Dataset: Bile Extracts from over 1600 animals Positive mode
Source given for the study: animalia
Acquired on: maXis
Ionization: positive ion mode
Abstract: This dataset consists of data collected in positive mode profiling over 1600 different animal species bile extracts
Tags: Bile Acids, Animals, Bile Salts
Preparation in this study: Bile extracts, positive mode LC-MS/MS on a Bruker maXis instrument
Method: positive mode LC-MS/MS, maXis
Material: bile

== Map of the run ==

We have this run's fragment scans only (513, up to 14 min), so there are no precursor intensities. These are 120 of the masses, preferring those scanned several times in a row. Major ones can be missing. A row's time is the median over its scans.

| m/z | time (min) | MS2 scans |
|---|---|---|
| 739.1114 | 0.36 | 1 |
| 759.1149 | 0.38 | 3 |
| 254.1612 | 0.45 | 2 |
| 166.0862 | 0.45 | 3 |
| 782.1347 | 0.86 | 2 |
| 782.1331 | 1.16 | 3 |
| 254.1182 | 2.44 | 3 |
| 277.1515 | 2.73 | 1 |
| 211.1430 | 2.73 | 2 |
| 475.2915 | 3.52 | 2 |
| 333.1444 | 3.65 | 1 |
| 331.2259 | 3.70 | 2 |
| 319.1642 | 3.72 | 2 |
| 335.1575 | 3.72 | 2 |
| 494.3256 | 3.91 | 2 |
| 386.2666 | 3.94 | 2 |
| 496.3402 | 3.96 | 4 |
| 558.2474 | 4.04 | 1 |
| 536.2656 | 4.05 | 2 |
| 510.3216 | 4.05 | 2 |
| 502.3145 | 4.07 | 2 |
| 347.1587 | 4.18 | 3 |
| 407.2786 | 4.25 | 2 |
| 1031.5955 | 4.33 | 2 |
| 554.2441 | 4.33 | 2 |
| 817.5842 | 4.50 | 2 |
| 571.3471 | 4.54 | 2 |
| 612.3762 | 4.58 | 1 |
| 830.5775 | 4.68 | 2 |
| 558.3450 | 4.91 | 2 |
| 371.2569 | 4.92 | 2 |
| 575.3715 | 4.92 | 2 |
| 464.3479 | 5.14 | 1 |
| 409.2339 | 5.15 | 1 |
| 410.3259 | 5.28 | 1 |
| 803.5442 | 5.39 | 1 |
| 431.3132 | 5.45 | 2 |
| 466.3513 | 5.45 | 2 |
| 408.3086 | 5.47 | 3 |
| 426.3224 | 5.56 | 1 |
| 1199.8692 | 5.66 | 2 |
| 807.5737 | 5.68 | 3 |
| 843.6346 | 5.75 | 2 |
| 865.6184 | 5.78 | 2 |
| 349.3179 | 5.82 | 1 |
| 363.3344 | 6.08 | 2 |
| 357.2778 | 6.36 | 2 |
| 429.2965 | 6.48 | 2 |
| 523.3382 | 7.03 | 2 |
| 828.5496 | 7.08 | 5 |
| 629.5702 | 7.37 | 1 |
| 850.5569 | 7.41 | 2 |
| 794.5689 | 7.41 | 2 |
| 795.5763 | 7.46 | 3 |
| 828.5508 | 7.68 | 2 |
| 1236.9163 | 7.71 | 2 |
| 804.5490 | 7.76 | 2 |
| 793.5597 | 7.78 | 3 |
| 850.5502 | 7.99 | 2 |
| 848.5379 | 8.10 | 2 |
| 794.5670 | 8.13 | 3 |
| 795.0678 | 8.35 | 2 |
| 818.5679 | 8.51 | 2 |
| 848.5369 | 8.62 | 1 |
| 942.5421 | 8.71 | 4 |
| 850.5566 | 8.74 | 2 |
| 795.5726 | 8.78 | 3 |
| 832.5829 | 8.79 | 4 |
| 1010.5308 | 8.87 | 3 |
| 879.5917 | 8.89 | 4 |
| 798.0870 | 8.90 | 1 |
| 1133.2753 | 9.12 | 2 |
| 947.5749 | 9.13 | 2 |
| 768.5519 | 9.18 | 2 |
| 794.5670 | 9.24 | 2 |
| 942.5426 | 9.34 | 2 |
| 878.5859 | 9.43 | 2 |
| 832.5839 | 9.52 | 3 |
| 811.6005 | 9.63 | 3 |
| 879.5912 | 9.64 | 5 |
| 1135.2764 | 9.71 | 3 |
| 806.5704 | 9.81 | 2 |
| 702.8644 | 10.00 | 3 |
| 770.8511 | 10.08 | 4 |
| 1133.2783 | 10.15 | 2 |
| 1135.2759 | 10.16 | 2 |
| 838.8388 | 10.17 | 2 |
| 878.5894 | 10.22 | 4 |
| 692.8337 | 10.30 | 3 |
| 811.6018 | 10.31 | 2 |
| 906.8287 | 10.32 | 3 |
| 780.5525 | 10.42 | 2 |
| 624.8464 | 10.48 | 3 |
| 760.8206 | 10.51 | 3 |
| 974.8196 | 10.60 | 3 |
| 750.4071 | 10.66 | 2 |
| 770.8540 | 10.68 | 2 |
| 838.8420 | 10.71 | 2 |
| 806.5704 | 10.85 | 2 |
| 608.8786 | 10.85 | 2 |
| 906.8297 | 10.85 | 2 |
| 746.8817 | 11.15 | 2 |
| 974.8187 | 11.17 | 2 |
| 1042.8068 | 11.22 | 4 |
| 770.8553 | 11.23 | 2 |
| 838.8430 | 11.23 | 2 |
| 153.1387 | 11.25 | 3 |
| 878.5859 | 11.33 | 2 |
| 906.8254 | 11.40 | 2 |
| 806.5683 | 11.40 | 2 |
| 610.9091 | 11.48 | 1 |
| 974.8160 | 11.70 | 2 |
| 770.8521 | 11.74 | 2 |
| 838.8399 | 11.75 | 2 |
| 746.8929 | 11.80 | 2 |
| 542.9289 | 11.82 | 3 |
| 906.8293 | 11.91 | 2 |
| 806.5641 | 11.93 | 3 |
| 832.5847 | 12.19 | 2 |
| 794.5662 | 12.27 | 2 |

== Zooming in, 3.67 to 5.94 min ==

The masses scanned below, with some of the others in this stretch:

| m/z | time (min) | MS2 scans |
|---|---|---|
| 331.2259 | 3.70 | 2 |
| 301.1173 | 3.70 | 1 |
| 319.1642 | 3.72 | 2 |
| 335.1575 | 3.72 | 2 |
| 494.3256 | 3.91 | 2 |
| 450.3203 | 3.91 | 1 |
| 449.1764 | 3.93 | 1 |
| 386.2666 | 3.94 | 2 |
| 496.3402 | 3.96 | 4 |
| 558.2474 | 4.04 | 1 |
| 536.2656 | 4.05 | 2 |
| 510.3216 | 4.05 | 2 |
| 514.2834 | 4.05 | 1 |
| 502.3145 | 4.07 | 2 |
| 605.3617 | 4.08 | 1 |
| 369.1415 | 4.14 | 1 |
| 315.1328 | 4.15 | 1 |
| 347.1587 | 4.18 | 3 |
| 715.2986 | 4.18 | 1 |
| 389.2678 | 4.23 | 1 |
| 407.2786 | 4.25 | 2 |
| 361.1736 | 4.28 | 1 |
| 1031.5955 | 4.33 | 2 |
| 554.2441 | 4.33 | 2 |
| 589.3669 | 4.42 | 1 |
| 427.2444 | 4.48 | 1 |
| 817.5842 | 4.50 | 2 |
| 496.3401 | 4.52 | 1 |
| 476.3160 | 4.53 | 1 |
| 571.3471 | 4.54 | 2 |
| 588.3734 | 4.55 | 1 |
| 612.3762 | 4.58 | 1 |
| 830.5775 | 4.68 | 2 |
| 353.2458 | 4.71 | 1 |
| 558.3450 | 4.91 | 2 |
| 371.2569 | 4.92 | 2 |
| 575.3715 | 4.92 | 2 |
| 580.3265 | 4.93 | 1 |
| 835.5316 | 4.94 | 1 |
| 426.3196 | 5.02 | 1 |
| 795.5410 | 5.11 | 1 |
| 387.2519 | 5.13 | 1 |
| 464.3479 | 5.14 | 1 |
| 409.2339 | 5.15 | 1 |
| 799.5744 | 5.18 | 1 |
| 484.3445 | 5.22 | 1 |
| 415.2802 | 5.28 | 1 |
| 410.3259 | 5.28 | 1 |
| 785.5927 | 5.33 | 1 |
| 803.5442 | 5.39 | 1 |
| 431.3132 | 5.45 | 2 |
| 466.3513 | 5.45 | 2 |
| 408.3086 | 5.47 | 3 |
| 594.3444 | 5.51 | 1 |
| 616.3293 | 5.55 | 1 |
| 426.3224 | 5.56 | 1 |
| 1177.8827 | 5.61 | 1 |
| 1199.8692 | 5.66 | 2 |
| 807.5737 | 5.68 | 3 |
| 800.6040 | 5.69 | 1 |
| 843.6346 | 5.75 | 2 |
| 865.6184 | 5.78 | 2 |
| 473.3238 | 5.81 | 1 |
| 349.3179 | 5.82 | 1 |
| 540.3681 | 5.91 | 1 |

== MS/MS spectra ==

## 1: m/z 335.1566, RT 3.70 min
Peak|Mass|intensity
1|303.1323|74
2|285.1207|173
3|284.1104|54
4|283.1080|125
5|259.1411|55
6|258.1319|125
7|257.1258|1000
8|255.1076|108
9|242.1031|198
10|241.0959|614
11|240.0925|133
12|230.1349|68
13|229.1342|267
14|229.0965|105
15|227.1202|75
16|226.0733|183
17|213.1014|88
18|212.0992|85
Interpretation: Ion C17H23N2O5+, likely [M+H]+ of C17H22N2O5; structure open.
Peaks: 303.1323: C16H19N2O4+ | 285.1207: C16H17N2O3+ | 283.1080: C16H15N2O3+ | 242.1031: C11H16NO5+ | 241.0959: C14H13N2O2+ | 229.1342: C14H17N2O+ | 229.0965: C13H13N2O2+ | 213.1014: C13H13N2O+

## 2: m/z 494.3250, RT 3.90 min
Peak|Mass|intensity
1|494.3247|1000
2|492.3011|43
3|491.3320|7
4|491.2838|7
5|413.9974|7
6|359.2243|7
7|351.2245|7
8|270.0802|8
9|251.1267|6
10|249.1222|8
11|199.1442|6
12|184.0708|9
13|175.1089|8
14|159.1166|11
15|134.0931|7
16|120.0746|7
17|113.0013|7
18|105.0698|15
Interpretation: Low-mass fragments fit 159.1166 C12H15+, 105.0698 C8H9+.

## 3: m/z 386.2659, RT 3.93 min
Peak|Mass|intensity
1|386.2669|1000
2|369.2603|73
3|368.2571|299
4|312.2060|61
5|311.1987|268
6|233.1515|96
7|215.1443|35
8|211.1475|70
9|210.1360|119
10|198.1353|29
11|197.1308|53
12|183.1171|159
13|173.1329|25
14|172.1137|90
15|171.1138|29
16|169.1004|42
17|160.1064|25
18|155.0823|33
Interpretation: Ion formula probably C24H36NO3+.
Peaks: 386.2669: C24H36NO3+ precursor | 368.2571: C24H34NO2+ | 311.1987: C21H27O2+ | 233.1515: C15H21O2+ | 215.1443: C15H19O+ | 211.1475: C16H19+ | 197.1308: C15H17+ | 183.1171: C14H15+ | 173.1329: C13H17+ | 169.1004: C13H13+

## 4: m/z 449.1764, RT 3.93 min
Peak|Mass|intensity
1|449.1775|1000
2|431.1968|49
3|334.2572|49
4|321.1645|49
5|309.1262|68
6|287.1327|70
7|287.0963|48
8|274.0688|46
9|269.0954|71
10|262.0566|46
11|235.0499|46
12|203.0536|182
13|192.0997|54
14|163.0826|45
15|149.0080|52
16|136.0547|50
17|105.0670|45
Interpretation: Candidate ion formulas, none certain: C18H29N2O11+ 0.08.

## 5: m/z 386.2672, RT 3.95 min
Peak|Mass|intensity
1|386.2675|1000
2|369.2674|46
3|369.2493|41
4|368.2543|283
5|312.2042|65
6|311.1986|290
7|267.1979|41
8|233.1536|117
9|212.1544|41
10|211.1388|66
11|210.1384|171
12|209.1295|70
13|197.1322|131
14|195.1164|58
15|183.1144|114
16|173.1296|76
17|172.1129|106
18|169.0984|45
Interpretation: Ion formula probably C24H36NO3+.
Peaks: 386.2675: C24H36NO3+ precursor | 368.2543: C24H34NO2+ | 311.1986: C21H27O2+ | 233.1536: C15H21O2+ | 197.1322: C15H17+ | 195.1164: C15H15+ | 172.1129: C12H14N+

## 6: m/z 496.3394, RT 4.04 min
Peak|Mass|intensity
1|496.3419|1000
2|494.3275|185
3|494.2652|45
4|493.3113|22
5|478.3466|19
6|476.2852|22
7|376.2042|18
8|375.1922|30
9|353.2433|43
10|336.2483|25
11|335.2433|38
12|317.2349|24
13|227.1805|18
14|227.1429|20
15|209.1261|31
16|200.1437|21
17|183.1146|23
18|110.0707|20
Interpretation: Candidate ion formulas, none certain: C24H51NO7P+ 0.14.

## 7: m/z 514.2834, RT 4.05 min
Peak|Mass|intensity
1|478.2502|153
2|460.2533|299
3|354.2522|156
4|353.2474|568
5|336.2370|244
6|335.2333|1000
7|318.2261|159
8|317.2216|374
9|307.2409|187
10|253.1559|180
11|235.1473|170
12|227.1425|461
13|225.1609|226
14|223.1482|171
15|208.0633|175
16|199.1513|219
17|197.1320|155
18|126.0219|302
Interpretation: Tentatively 7-oxo-taurodeoxycholate, CC(CCC(=O)NCCS(=O)(=O)O)C1CCC2C3C(=O)CC4CC(O)CCC4(C)C3CC(O)C12C (C26H43NO7S, [M+H]+). Likely class: Steroids and steroid derivatives.
Peaks: 460.2533: C26H38NO4S+ | 335.2333: C24H31O+ | 307.2409: C23H31+ | 253.1559: C18H21O+ | 235.1473: C18H19+ | 227.1425: C16H19O+ | 223.1482: C17H19+ | 208.0633: C7H14NO4S+ | 199.1513: C12H23S+ | 197.1320: C15H17+ | 126.0219: C2H8NO3S+
Structure candidates for C26H43NO7S [M+H]+, most likely first: 7-oxo-taurodeoxycholate, CC(CCC(=O)NCCS(=O)(=O)O)C1CCC2C3C(=O)CC4CC(O)CCC4(C)C3CC(O)C12C (68%) | none of these (32%)

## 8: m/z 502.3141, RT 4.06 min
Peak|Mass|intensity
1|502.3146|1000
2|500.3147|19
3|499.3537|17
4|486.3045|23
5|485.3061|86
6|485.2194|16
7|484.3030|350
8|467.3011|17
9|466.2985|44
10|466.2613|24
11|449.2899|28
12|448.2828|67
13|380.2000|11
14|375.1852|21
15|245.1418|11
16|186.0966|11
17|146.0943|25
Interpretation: Candidate ion formulas, none certain: C22H49NO9P+ 0.56. The first would be C22H48NO9P as [M+H]+. If C22H49NO9P+: assigned ions: 484.3030 C22H47NO8P+, 448.2828 C22H43NO6P+. Precursor loses H2O to 484.3030, 3 H2O to 448.2828.

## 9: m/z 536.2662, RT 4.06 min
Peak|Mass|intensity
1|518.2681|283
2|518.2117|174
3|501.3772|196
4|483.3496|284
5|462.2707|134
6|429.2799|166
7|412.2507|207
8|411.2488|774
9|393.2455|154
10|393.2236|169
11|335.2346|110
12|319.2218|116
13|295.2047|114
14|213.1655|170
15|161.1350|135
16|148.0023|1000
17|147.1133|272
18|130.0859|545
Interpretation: Appears at about the same time as scan 7, and together they fit one molecule, C26H43NO7S, as [M+H]+ there and [M+Na]+ here. The ion is then C26H43NNaO7S+.
Peaks: 411.2488: C24H36NaO4+ | 319.2218: C18H32NaO3+ | 213.1655: C13H25S+ | 161.1350: C9H21S+ | 130.0859: C6H12NO2+

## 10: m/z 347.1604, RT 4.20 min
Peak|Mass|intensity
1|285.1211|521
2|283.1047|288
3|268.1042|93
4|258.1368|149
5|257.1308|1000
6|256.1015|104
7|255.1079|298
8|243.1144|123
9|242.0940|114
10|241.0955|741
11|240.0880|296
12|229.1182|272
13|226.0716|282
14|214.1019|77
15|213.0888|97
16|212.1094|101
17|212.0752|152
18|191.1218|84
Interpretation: Ion C18H23N2O5+, likely [M+H]+ of C18H22N2O5; structure open. A better scan would help confirm this.
Peaks: 285.1211: C16H17N2O3+ | 283.1047: C16H15N2O3+ | 243.1144: C14H15N2O2+ | 241.0955: C14H13N2O2+ | 240.0880: C11H14NO5+ | 229.1182: C10H17N2O4+ | 226.0716: C10H12NO5+ | 213.0888: C14H13O2+

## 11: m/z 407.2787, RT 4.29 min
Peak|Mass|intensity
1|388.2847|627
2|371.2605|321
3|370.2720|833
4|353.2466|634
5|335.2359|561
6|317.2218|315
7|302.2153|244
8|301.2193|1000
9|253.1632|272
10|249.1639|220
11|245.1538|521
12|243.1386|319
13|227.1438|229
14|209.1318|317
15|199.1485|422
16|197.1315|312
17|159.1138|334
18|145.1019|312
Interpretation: Ion formula C24H39O5+; adduct and structure open. Some main peaks are unassigned, so the spectrum may be mixed.

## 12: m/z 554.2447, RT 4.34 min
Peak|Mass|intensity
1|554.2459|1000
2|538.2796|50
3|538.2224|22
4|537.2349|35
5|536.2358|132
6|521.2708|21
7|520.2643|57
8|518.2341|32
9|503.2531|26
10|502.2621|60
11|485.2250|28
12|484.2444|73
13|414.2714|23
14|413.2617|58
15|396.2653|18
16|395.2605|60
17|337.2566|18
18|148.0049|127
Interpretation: Ion formula probably C29H36N3O8+. A better scan would help confirm this.

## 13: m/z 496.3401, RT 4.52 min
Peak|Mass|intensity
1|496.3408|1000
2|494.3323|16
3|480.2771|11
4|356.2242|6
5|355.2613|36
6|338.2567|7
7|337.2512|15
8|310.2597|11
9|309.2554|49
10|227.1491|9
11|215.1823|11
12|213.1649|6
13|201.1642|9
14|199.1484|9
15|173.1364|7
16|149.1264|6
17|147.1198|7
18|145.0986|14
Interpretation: Ion formula probably C31H46NO4+.
Peaks: 496.3408: C31H46NO4+ precursor | 356.2242: C22H30NO3+ | 355.2613: C24H35O2+ | 337.2512: C24H33O+ | 309.2554: C23H33+ | 213.1649: C16H21+ | 201.1642: C15H21+ | 199.1484: C15H19+

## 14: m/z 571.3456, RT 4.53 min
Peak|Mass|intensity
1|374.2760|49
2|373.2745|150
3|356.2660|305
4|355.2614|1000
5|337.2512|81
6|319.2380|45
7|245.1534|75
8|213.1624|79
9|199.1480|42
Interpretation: Ion formula C30H51O10+; adduct and structure open. Some main peaks are unassigned, so the spectrum may be mixed.

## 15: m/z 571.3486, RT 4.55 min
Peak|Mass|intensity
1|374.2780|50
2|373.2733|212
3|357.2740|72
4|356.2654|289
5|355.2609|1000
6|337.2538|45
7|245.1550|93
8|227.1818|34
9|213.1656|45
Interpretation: Ion formula C30H51O10+; adduct and structure open. Some main peaks are unassigned, so the spectrum may be mixed.

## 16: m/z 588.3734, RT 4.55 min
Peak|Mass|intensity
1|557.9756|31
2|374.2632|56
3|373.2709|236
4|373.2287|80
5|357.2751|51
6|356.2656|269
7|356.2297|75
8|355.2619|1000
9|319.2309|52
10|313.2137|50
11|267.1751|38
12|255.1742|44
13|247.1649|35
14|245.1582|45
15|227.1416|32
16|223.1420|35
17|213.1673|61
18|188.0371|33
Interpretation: Ion formula C30H54NO10+; adduct and structure open. This ion alone may not settle the call. Some main peaks are unassigned, so the spectrum may be mixed.

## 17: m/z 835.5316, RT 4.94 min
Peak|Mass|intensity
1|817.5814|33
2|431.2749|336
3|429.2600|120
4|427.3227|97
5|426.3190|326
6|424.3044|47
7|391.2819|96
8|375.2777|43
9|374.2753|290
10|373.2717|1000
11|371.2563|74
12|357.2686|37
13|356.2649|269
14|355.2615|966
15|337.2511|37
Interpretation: Ion formula probably C48H76NaO10+. A better scan would help confirm this.

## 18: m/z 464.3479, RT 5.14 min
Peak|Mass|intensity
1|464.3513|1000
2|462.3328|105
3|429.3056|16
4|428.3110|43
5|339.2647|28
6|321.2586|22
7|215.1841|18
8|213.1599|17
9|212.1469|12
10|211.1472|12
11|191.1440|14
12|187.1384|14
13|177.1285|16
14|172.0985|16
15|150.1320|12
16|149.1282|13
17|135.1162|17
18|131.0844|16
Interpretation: Unassigned.

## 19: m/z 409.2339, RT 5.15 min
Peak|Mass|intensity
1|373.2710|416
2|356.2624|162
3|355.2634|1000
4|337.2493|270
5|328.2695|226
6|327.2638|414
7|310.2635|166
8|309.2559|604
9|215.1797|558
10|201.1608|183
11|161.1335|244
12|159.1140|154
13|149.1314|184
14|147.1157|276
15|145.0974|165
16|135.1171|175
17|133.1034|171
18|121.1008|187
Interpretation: Ion formula C24H34NaO4+; adduct and structure open. Likely class: Steroids and steroid derivatives. This ion alone may not settle the call.
Peaks: 215.1797: C16H23+ | 161.1335: C12H17+ | 149.1314: C11H17+ | 147.1157: C11H15+ | 135.1171: C10H15+ | 121.1008: C9H13+

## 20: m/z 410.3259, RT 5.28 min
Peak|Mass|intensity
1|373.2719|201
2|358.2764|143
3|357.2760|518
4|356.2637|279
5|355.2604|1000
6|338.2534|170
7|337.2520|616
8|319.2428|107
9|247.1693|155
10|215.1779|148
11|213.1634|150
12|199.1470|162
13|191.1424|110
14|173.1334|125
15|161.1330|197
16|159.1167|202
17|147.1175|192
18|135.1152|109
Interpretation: Ion formula C24H44NO4+; adduct and structure open. Some main peaks are unassigned, so the spectrum may be mixed.

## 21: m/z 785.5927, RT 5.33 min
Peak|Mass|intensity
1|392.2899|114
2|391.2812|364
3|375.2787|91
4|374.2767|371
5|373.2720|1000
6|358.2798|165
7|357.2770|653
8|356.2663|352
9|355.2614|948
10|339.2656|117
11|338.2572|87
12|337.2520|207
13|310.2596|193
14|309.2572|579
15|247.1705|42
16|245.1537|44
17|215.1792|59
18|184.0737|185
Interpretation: Ion formula probably C48H81O8+.
Peaks: 391.2812: C24H39O4+ | 373.2720: C24H37O3+ | 357.2770: C24H37O2+ | 355.2614: C24H35O2+ | 339.2656: C24H35O+ | 337.2520: C24H33O+ | 309.2572: C23H33+ | 247.1705: C16H23O2+ | 245.1537: C16H21O2+ | 215.1792: C16H23+

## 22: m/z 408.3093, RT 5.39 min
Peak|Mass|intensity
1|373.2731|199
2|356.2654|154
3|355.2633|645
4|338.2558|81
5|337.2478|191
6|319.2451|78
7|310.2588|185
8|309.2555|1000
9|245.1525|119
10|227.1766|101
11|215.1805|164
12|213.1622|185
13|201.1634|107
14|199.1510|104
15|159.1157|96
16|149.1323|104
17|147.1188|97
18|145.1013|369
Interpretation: Tentatively 12-Ketolithocholic acid, CC(CCC(=O)O)C1CCC2C3CCC4CC(O)CCC4(C)C3CC(=O)C12C (C24H38O4, [M+NH4]+). Likely class: Steroids and steroid derivatives.
Peaks: 373.2731: C24H37O3+ | 355.2633: C24H35O2+ | 309.2555: C23H33+ | 215.1805: C16H23+ | 213.1622: C16H21+ | 201.1634: C15H21+ | 159.1157: C12H15+ | 149.1323: C11H17+ | 145.1013: C11H13+
Structure candidates for C24H38O4 [M+NH4]+, most likely first: 12-Ketolithocholic acid, CC(CCC(=O)O)C1CCC2C3CCC4CC(O)CCC4(C)C3CC(=O)C12C (56%) | 7beta-Hydroxy-12-oxo-5beta-cholan-24-oic Acid, CC(CCC(=O)O)C1CCC2C3C(O)CC4CCCCC4(C)C3CC(=O)C12C (7%) | 3a,7k-chenodeoxy-cholic-acid, CC(CCC(=O)O)C1CCC2C3C(=O)CC4CC(O)CCC4(C)C3CCC12C (6%) | none of these (31%)

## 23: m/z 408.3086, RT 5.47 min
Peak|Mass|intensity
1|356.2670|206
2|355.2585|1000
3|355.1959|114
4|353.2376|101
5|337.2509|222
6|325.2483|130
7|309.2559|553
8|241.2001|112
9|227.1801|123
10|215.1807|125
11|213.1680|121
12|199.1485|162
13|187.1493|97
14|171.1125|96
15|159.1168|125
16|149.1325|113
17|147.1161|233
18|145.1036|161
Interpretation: Ion formula C24H42NO4+; adduct and structure open. Some main peaks are unassigned, so the spectrum may be mixed.

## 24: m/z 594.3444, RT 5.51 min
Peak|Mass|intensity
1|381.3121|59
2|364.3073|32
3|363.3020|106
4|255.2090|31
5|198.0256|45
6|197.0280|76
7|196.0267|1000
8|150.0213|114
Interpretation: Candidate ion formulas, none certain: C32H52NO7S+ 0.11.

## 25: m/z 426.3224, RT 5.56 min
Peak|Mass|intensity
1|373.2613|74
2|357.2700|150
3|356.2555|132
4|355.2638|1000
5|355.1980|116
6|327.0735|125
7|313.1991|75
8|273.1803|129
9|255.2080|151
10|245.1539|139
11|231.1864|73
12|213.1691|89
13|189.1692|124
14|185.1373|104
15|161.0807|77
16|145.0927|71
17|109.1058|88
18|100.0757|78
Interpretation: [M+NH4]+ of C24H40O5; a weak lead is cholic acid, CC(CCC(=O)O)C1CCC2C3C(O)CC4CC(O)CCC4(C)C3CC(O)C12C or something close to it. Likely class: Steroids and steroid derivatives.
Peaks: 356.2555: C23H34NO2+ | 355.2638: C24H35O2+ | 313.1991: C17H29O5+ | 161.0807: C7H13O4+
Structure candidates for C24H40O5 [M+NH4]+, most likely first: cholic acid, CC(CCC(=O)O)C1CCC2C3C(O)CC4CC(O)CCC4(C)C3CC(O)C12C (9%) | 1beta,3alpha,7alpha-Trihydroxy-5beta-cholan-24-oic Acid, CC(CCC(=O)O)C1CCC2C3C(O)CC4CC(O)CC(O)C4(C)C3CCC12C (3%) | none of these (88%)

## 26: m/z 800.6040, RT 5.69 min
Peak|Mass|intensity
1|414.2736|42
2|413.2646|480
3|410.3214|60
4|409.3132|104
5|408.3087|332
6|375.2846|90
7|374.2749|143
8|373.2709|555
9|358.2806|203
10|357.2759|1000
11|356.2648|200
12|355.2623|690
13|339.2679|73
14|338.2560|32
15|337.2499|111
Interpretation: Ion formula probably C48H82NO8+.
Peaks: 413.2646: C26H37O4+ | 408.3087: C24H42NO4+ | 373.2709: C24H37O3+ | 357.2759: C24H37O2+ | 355.2623: C24H35O2+ | 339.2679: C24H35O+ | 337.2499: C24H33O+

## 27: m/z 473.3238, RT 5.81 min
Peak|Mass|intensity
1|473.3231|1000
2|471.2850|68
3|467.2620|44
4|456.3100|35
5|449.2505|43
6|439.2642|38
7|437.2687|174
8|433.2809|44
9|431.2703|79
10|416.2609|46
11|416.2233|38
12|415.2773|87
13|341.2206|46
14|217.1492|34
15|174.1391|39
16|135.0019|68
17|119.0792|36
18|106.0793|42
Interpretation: Ion formula C27H46NaO5+; adduct and structure open. A better scan would help confirm this.

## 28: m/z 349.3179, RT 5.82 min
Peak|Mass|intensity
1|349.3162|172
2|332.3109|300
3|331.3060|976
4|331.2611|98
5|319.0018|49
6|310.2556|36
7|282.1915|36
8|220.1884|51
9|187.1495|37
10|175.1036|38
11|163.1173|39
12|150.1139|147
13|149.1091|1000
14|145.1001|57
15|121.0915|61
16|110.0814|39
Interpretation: Ion formula probably C20H42N2NaO+. This ion alone may not settle the call. Some main peaks are unassigned, so the spectrum may be mixed.

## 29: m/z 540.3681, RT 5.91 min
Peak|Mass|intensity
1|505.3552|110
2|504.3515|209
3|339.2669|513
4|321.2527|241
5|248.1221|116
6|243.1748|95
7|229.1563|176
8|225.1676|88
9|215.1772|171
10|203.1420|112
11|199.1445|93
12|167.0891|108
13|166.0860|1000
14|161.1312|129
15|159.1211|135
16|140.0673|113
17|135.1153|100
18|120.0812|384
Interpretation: Tentatively Phe-DCA, CC(CCC(=O)NC(Cc1ccccc1)C(=O)O)C1CCC2C3CCC4CC(O)CCC4(C)C3CC(O)C12C (C33H49NO5, [M+H]+). Likely class: Steroids and steroid derivatives.
Peaks: 339.2669: C24H35O+ | 243.1748: C17H23O+ | 229.1563: C16H21O+ | 215.1772: C16H23+ | 203.1420: C14H19O+ | 166.0860: C9H12NO2+ | 161.1312: C12H17+ | 135.1153: C10H15+ | 120.0812: C8H10N+
Structure candidates for C33H49NO5 [M+H]+, most likely first: Phe-DCA, CC(CCC(=O)NC(Cc1ccccc1)C(=O)O)C1CCC2C3CCC4CC(O)CCC4(C)C3CC(O)C12C (70%) | Phenylalanine conjugated chenodeoxycholic acid, CC(CCC(=O)NC(Cc1ccccc1)C(=O)O)C1CCC2C3C(O)CC4CC(O)CCC4(C)C3CCC12C (4%) | none of these (26%)

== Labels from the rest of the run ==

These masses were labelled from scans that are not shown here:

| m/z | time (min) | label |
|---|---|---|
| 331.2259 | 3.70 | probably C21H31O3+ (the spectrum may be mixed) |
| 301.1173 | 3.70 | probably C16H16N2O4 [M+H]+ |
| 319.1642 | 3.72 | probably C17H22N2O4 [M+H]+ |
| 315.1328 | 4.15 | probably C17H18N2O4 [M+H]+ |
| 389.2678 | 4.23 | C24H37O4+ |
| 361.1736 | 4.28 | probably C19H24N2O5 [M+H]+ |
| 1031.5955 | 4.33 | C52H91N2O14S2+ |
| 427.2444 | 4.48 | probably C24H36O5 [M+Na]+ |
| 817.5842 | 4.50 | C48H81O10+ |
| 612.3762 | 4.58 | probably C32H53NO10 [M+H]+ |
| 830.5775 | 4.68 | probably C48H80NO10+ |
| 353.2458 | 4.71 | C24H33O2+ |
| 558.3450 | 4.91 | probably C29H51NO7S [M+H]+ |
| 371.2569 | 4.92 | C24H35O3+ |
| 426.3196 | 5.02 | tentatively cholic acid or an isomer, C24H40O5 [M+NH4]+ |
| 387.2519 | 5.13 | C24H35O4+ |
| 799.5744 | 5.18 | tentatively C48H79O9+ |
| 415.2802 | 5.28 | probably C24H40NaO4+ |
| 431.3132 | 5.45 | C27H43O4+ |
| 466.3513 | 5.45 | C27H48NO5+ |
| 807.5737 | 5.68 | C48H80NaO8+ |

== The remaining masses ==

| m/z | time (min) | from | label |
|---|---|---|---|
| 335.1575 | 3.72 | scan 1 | probably C17H22N2O5 [M+H]+ |
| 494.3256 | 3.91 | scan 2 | unknown |
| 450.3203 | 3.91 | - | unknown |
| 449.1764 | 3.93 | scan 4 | unknown |
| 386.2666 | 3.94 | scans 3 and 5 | tentatively C24H36NO3+ |
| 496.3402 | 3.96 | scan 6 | unknown |
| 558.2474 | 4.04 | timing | probably [M+2Na-H]+ of the molecule that gives 514.2834 (tentatively 7-oxo-taurodeoxycholate) |
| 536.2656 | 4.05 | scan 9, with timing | probably [M+Na]+ of the molecule that gives 514.2834 (tentatively 7-oxo-taurodeoxycholate) |
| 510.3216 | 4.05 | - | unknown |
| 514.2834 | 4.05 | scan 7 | tentatively 7-oxo-taurodeoxycholate, C26H43NO7S [M+H]+ |
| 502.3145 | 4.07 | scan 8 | unknown |
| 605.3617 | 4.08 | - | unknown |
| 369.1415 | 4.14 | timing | probably [M+Na]+ of the molecule that gives 347.1587 (C18H22N2O5) |
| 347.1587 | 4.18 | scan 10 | probably C18H22N2O5 [M+H]+ |
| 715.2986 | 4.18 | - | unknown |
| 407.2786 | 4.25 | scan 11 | probably C24H39O5+ (the spectrum may be mixed) |
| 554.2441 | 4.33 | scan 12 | tentatively C29H36N3O8+ |
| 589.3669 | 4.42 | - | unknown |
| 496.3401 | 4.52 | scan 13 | tentatively C31H46NO4+ |
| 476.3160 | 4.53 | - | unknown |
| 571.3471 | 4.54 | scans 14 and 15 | probably C30H51O10+ (the spectrum may be mixed) |
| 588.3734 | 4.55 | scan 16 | probably C30H54NO10+ (the spectrum may be mixed) |
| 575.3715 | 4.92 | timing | probably [M+NH4]+ of the molecule that gives 558.3450 (C29H51NO7S) |
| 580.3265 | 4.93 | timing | probably [M+Na]+ of the molecule that gives 558.3450 (C29H51NO7S) |
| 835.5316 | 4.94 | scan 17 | tentatively C48H76NaO10+ |
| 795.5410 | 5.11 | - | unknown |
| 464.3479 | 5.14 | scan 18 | unknown |
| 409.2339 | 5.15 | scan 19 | probably C24H34NaO4+ |
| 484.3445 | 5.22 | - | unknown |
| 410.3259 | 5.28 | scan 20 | probably C24H44NO4+ (the spectrum may be mixed) |
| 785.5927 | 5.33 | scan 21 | tentatively C48H81O8+ |
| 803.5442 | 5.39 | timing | probably [2M+Na]+ of the molecule that gives 408.3086 (tentatively 12-Ketolithocholic acid) |
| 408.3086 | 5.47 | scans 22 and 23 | tentatively 12-Ketolithocholic acid, C24H38O4 [M+NH4]+ |
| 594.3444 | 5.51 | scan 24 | unknown |
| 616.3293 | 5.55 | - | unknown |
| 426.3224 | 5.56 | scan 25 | tentatively cholic acid or an isomer, C24H40O5 [M+NH4]+ |
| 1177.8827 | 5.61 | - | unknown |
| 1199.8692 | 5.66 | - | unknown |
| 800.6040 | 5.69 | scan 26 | tentatively C48H82NO8+ |
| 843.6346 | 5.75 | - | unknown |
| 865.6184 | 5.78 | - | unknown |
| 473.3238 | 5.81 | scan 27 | probably C27H46NaO5+ |
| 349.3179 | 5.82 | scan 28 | tentatively C20H42N2NaO+ (the spectrum may be mixed) |
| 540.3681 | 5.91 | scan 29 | tentatively Phe-DCA, C33H49NO5 [M+H]+ |

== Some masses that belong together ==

- At 4.05 min, 3 masses probably come from one molecule, tentatively 7-oxo-taurodeoxycholate (C26H43NO7S): 514.2834 [M+H]+, 536.2656 [M+Na]+ and 558.2474 [M+2Na-H]+.
- At 4.18 min, 2 masses probably come from one molecule, C18H22N2O5: 347.1587 [M+H]+ and 369.1415 [M+Na]+.
- At 4.91 min, 3 masses probably come from one molecule, C29H51NO7S: 558.3450 [M+H]+, 580.3265 [M+Na]+ and 575.3715 [M+NH4]+.
- At 5.47 min, 2 masses probably come from one molecule, tentatively 12-Ketolithocholic acid (C24H38O4): 408.3086 [M+NH4]+ and 803.5442 [2M+Na]+.